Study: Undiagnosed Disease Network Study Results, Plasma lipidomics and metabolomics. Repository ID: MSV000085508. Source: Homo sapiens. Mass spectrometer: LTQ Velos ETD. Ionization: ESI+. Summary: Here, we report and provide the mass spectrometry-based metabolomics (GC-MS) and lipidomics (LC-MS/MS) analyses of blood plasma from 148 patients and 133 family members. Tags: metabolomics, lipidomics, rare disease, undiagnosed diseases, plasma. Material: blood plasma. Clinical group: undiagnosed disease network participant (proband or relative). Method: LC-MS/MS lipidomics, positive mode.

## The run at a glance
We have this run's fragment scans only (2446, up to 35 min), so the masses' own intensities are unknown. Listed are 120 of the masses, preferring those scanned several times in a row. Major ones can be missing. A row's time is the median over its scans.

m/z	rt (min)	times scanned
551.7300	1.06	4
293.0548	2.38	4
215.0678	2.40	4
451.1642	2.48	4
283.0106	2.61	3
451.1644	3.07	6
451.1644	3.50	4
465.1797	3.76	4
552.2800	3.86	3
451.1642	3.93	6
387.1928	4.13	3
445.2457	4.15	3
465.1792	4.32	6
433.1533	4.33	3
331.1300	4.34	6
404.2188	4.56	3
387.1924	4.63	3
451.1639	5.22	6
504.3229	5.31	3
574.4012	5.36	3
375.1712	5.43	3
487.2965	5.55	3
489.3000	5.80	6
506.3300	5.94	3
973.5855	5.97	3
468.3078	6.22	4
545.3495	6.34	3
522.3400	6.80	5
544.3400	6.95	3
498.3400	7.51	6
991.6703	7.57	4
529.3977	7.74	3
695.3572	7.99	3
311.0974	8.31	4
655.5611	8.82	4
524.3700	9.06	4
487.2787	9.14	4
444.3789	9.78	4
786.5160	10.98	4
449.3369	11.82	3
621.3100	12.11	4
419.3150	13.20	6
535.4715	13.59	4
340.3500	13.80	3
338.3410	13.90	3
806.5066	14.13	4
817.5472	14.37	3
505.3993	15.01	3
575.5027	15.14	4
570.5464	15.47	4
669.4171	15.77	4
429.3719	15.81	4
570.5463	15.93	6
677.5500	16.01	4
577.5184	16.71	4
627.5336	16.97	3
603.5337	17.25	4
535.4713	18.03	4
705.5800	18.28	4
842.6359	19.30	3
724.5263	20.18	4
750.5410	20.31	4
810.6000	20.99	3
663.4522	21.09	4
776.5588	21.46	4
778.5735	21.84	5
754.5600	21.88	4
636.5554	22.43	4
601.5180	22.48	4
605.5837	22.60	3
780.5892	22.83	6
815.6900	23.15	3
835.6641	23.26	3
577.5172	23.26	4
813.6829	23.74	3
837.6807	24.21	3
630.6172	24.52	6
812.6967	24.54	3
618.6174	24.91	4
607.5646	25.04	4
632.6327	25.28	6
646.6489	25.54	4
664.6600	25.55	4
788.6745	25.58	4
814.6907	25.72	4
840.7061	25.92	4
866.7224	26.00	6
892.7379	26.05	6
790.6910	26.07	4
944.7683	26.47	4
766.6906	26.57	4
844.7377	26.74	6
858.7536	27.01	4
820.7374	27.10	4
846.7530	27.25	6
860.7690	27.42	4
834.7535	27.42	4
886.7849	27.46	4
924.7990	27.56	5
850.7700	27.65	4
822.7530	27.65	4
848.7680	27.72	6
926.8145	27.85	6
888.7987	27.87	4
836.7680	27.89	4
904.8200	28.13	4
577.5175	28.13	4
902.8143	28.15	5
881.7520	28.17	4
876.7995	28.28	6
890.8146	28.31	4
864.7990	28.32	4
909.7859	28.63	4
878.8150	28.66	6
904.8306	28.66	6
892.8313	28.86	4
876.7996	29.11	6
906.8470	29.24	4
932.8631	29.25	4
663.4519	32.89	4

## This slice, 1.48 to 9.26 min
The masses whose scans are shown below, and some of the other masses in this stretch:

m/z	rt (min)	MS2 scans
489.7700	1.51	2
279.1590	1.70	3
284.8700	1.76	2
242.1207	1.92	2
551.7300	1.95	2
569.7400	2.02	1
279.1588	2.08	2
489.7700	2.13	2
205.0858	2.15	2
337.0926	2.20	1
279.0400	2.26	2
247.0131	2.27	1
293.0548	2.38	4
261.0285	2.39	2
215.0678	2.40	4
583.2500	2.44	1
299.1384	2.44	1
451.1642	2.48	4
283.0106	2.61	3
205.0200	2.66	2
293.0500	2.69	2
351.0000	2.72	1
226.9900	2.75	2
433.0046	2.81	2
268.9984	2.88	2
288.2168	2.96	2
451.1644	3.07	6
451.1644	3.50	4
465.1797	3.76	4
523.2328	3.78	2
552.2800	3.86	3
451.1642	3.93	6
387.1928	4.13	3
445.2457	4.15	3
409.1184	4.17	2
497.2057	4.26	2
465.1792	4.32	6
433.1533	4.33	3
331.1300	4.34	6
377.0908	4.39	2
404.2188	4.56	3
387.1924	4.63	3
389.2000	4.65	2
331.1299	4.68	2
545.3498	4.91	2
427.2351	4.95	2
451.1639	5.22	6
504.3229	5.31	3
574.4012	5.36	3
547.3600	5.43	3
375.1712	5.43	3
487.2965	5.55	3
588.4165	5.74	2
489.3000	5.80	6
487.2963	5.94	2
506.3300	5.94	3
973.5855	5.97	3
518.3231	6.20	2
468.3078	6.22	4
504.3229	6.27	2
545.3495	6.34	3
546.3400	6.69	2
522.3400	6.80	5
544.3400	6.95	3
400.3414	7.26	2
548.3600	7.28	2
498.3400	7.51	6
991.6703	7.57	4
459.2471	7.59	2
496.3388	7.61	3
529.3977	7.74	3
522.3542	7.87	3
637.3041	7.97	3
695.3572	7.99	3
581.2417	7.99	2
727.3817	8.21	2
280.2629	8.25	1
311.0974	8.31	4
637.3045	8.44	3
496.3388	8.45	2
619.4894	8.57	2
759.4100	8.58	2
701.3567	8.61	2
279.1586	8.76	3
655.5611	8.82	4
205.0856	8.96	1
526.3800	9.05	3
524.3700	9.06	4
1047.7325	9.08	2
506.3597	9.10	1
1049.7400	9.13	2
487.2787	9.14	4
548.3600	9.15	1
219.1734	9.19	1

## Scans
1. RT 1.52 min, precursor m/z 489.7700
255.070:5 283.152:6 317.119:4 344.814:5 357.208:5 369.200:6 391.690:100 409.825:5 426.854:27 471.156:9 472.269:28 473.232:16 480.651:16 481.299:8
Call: Reads as inorganic or metal-containing ion. A better scan would help confirm this. Confidence 0.78.

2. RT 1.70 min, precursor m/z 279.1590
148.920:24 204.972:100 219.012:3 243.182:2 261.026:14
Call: Best ion formula, uncertain: C16H23O4+. A better scan would help confirm this. Much of the strong signal is not assigned to this ion.

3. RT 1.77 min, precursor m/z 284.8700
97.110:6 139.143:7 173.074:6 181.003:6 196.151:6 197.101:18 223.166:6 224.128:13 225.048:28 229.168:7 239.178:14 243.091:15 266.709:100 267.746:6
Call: Reads as inorganic or metal-containing ion. A better scan would help confirm this. Confidence 0.78.

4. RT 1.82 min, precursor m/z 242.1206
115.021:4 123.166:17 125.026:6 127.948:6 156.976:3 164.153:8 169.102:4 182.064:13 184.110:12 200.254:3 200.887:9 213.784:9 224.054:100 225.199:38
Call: Best ion formula, uncertain: C12H20NO2S+. A better scan would help confirm this. Much of the strong signal is not assigned to this ion.

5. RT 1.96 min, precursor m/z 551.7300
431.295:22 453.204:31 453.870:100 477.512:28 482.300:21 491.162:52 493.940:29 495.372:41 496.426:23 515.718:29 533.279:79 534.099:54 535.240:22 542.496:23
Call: Reads as inorganic or metal-containing ion. A better scan would help confirm this. Confidence 0.78.

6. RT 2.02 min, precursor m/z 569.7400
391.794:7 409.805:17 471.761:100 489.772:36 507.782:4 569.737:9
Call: Reads as inorganic or metal-containing ion. Confidence 0.80.

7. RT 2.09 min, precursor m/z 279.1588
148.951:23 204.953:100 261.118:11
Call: Best ion formula, uncertain: C16H23O4+. A better scan would help confirm this. Much of the strong signal is not assigned to this ion.

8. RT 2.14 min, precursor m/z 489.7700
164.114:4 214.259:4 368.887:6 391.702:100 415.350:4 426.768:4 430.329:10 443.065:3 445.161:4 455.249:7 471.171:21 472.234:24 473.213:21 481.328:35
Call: Reads as inorganic or metal-containing ion. A better scan would help confirm this. Confidence 0.78.

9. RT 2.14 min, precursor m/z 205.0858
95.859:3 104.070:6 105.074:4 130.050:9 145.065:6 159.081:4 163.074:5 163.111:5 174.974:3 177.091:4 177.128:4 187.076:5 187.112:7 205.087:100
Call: Best ion formula, uncertain: C12H13O3+.

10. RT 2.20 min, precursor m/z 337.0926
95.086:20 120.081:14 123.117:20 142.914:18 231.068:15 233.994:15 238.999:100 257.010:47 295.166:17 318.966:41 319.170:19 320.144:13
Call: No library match. No formula scored well. Small ions: 123.117 C9H15+, 120.081 C8H10N+, 95.086 C7H11+.

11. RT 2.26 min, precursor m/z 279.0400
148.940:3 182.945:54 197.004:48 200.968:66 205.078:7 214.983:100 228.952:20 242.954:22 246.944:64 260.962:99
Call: Reads as inorganic or metal-containing ion. Confidence 0.65.

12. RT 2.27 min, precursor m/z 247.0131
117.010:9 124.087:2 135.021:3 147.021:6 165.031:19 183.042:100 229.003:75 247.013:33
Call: Ion C5H13O7P2+, likely [M+H]+ of C5H12O7P2; structure open.

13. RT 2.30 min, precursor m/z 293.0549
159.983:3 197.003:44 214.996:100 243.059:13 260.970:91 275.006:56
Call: Reads as inorganic or metal-containing ion. A better scan would help confirm this. Confidence 0.78.

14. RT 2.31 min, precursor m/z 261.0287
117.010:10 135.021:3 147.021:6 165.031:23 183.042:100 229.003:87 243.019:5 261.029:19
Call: Reads as metal adduct ion. Confidence 0.72.

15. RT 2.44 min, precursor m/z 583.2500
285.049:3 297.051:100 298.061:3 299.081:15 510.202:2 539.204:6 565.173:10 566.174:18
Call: Best ion formula, uncertain: C30H40NaO10+. A better scan would help confirm this. Confidence 0.79.

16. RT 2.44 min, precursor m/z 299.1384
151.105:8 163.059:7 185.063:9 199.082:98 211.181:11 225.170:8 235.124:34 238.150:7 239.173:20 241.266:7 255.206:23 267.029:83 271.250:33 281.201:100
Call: Best ion formula, uncertain: C17H19N2O3+. A better scan would help confirm this. Much of the strong signal is not assigned to this ion.

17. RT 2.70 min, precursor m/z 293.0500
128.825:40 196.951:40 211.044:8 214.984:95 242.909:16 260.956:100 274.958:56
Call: Reads as inorganic or metal-containing ion. Confidence 0.65.

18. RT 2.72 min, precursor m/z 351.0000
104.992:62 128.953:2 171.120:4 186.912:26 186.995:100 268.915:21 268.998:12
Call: Likely salt cluster ion: C8H12O8Na5+. Confidence 0.97.

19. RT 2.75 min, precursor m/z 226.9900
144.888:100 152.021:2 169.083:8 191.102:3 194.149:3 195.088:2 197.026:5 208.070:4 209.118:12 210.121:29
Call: Reads as inorganic or metal-containing ion. A better scan would help confirm this. Confidence 0.78.

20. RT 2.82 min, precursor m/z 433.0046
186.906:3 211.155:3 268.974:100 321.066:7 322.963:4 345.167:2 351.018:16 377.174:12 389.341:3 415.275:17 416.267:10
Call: Likely salt cluster ion: C10H15O10Na6+. A better scan would help confirm this. Confidence 0.85.

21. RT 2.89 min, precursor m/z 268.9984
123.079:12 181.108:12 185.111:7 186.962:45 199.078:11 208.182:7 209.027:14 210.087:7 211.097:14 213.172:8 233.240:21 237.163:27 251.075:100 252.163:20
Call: Likely salt cluster ion: C6H9O6Na4+. A better scan would help confirm this. Confidence 0.95.

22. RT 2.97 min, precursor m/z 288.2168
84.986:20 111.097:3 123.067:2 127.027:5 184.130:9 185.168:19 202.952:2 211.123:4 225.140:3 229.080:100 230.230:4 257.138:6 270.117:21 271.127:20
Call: Best ion formula, uncertain: C15H30NO4+. A better scan would help confirm this. Much of the strong signal is not assigned to this ion.

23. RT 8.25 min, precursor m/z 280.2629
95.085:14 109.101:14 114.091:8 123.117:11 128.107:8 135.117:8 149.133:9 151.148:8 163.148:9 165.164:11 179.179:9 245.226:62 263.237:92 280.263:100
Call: Composition C18H34NO+; not identified further. Confidence 1.00.
Peak formulas, by exact mass: 280.263 = C18H34NO+ precursor | 263.237 = C18H31O+ (NH3 lost) | 245.226 = C18H29+ (H2O + NH3 lost) | 179.179 = C13H23+ | 165.164 = C12H21+ | 163.148 = C12H19+ | 151.148 = C11H19+ | 149.133 = C11H17+ | 135.117 = C10H15+ | 128.107 = C7H14NO+ | 123.117 = C9H15+ | 114.091 = C6H12NO+ | 109.101 = C8H13+ | 95.085 = C7H11+

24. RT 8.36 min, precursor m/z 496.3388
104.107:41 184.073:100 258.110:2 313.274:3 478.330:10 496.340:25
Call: Lipid: LPC 16:0 (C24H50NO7P, [M+H]+).
Peak formulas, by exact mass: 496.340 = C24H51NO7P+ precursor | 478.330 = C24H49NO6P+ (H2O lost) | 184.073 = C5H15NO4P+ | 104.107 = C5H14NO+

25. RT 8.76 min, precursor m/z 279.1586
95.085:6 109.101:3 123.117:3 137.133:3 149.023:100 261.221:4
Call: Level 3: C16H22O4 | [M+H]+ | Dibutyl phthalate or isomer | c1ccc(C(=O)OCCCC)c(C(=O)OCCCC)c1.
Peak formulas, by exact mass: 149.023 = C8H5O3+ | 137.133 = C10H17+ | 123.117 = C9H15+ | 109.101 = C8H13+ | 95.085 = C7H11+

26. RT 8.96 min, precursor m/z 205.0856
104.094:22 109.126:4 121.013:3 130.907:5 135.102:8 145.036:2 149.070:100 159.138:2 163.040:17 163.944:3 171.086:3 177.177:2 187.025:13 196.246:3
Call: Composition C12H13O3+; not identified further. A better scan would help confirm this. Much of the strong signal is not assigned to this ion.

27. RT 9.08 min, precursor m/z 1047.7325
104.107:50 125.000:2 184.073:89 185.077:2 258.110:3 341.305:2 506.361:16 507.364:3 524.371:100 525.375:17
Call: Composition C52H109N2O14P2+; not identified further. Confidence 0.99. Class: Glycerophospholipids.
Peak formulas, by exact mass: 506.361 = C26H53NO6P+ | 184.073 = C5H15NO4P+ | 104.107 = C5H14NO+

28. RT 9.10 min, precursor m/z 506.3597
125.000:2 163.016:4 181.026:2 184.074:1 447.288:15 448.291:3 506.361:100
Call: C26H52NO6P, seen as [M+H]+: LPC O-18:2.
Peak formulas, by exact mass: 506.361 = C26H53NO6P+ precursor | 447.288 = C23H44O6P+ (C3H9N lost) | 184.074 = C5H15NO4P+ | 181.026 = C5H10O5P+ | 163.016 = C5H8O4P+ | 125.000 = C2H6O4P+

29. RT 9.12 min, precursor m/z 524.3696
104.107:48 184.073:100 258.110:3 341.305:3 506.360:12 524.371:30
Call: lysophosphatidylcholine; LPC 18:0; C26H54NO7P; [M+H]+.
Peak formulas, by exact mass: 524.371 = C26H55NO7P+ precursor | 506.360 = C26H53NO6P+ (H2O lost) | 184.073 = C5H15NO4P+ | 104.107 = C5H14NO+

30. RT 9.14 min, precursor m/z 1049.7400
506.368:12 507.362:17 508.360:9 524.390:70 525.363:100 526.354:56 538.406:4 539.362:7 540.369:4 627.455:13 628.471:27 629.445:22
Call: Best ion formula, uncertain: C52H109N2O14P2+. What was isolated is the M+2 isotope of that ion.

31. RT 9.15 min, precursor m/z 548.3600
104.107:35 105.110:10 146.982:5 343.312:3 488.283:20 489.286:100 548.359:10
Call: Best ion formula, uncertain: C26H54NNaO7P+. What was isolated is the M+2 isotope of that ion.

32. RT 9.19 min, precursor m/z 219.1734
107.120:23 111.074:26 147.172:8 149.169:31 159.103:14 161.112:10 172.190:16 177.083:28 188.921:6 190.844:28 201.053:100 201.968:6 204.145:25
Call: Best ion formula, uncertain: C15H23O+. A better scan would help confirm this. Much of the strong signal is not assigned to this ion.

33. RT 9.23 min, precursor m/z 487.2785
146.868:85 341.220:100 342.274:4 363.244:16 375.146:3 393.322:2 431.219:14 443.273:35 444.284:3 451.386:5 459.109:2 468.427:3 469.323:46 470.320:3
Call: Best ion formula, uncertain: C23H45NaO7P+. A better scan would help confirm this.

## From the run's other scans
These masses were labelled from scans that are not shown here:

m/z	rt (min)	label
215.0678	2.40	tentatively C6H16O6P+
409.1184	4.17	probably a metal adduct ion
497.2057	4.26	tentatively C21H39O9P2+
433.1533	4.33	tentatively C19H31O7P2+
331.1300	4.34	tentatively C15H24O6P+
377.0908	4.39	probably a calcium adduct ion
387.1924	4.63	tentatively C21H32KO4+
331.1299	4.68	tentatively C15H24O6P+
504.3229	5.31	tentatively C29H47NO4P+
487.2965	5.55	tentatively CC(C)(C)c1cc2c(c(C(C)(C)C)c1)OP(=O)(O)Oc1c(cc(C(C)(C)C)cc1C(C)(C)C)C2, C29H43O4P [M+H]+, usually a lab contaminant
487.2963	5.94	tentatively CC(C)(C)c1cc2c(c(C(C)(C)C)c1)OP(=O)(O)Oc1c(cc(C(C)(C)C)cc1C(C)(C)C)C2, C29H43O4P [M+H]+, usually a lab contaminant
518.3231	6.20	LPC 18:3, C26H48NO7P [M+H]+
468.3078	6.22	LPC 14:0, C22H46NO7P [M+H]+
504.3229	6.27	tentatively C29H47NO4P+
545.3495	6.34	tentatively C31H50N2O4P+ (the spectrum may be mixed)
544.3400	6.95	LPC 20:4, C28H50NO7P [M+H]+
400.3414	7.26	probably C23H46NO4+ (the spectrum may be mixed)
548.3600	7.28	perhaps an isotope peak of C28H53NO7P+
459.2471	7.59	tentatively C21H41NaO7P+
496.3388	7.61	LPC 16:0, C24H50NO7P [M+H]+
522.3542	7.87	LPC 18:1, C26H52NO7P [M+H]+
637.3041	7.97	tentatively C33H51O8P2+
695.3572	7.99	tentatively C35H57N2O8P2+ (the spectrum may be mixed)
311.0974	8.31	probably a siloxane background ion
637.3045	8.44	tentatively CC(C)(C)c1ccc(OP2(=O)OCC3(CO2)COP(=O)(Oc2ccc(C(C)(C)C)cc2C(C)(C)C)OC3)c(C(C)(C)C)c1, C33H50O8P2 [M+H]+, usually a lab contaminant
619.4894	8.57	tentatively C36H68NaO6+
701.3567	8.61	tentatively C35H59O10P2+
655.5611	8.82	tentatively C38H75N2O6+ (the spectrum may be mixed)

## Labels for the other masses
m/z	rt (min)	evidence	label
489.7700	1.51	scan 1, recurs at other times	probably an inorganic or metal-containing ion (perhaps background, or a peak's tail)
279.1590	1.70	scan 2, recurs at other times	tentatively C16H23O4+ (the spectrum may be mixed) (perhaps background, or a peak's tail)
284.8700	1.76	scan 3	probably an inorganic or metal-containing ion
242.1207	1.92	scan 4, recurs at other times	tentatively C12H20NO2S+ (the spectrum may be mixed) (perhaps background, or a peak's tail)
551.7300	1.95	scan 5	probably an inorganic or metal-containing ion
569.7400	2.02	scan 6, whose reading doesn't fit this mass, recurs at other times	no label (perhaps background, or a peak's tail)
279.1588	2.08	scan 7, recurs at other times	tentatively C16H23O4+ (the spectrum may be mixed) (perhaps background, or a peak's tail)
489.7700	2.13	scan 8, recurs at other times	probably an inorganic or metal-containing ion (perhaps background, or a peak's tail)
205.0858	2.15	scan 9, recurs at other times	tentatively C12H13O3+ (perhaps background, or a peak's tail)
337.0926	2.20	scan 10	no label
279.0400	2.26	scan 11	probably an inorganic or metal-containing ion
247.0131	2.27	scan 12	probably C5H12O7P2 [M+H]+
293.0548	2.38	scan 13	probably an inorganic or metal-containing ion
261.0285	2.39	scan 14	probably a metal adduct ion
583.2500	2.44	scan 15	tentatively C30H40NaO10+
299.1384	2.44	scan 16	tentatively C17H19N2O3+ (the spectrum may be mixed)
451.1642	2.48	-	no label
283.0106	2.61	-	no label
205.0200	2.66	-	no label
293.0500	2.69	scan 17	probably an inorganic or metal-containing ion
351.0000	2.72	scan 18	probably a salt cluster ion
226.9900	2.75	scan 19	probably an inorganic or metal-containing ion
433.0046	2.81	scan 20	probably a salt cluster ion
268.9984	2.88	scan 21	probably a salt cluster ion
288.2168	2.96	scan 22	tentatively C15H30NO4+ (the spectrum may be mixed)
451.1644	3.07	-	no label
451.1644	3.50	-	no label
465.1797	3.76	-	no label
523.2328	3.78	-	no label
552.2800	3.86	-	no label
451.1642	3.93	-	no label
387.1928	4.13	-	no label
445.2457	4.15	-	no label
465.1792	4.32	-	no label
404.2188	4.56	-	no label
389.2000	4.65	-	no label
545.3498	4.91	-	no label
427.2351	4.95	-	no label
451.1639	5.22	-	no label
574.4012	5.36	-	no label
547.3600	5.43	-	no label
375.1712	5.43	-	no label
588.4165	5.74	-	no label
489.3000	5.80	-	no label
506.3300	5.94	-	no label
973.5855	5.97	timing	probably [2M+H]+ of the molecule that gives 487.2963 (C29H43O4P), usually a lab contaminant
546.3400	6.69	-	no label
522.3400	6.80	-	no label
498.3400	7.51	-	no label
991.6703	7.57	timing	probably [2M+H]+ of the molecule that gives 496.3388 (LPC 16:0)
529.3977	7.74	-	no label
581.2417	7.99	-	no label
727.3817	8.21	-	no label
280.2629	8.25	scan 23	C18H34NO+
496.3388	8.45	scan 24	LPC 16:0, C24H50NO7P [M+H]+
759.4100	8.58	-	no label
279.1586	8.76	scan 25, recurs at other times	tentatively Dibutyl phthalate or an isomer, C16H22O4 [M+H]+, usually a lab contaminant (perhaps background, or a peak's tail)
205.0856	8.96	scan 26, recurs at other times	probably C12H13O3+ (the spectrum may be mixed) (perhaps background, or a peak's tail)
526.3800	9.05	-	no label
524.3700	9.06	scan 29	LPC 18:0, C26H54NO7P [M+H]+
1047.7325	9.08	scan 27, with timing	probably [2M+H]+ of the molecule that gives 524.3700 (LPC 18:0)
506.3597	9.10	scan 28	putatively LPC O-18:2, C26H52NO6P [M+H]+
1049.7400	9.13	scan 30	perhaps an isotope peak of C52H109N2O14P2+
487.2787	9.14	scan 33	tentatively C23H45NaO7P+
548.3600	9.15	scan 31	perhaps an isotope peak of C26H54NNaO7P+
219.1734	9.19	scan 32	tentatively C15H23O+ (the spectrum may be mixed)

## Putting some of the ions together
- At 5.94 min, 2 masses probably come from one molecule, tentatively CC(C)(C)c1cc2c(c(C(C)(C)C)c1)OP(=O)(O)Oc1c(cc(C(C)(C)C)cc1C(C)(C)C)C2 (C29H43O4P), usually a lab contaminant: 487.2963 [M+H]+ and 973.5855 [2M+H]+.
- At 7.61 min, 2 masses probably come from one molecule, LPC 16:0 (C24H50NO7P): 496.3388 [M+H]+ and 991.6703 [2M+H]+.
- At 9.06 min, 2 masses probably come from one molecule, LPC 18:0 (C26H54NO7P): 524.3700 [M+H]+ and 1047.7325 [2M+H]+.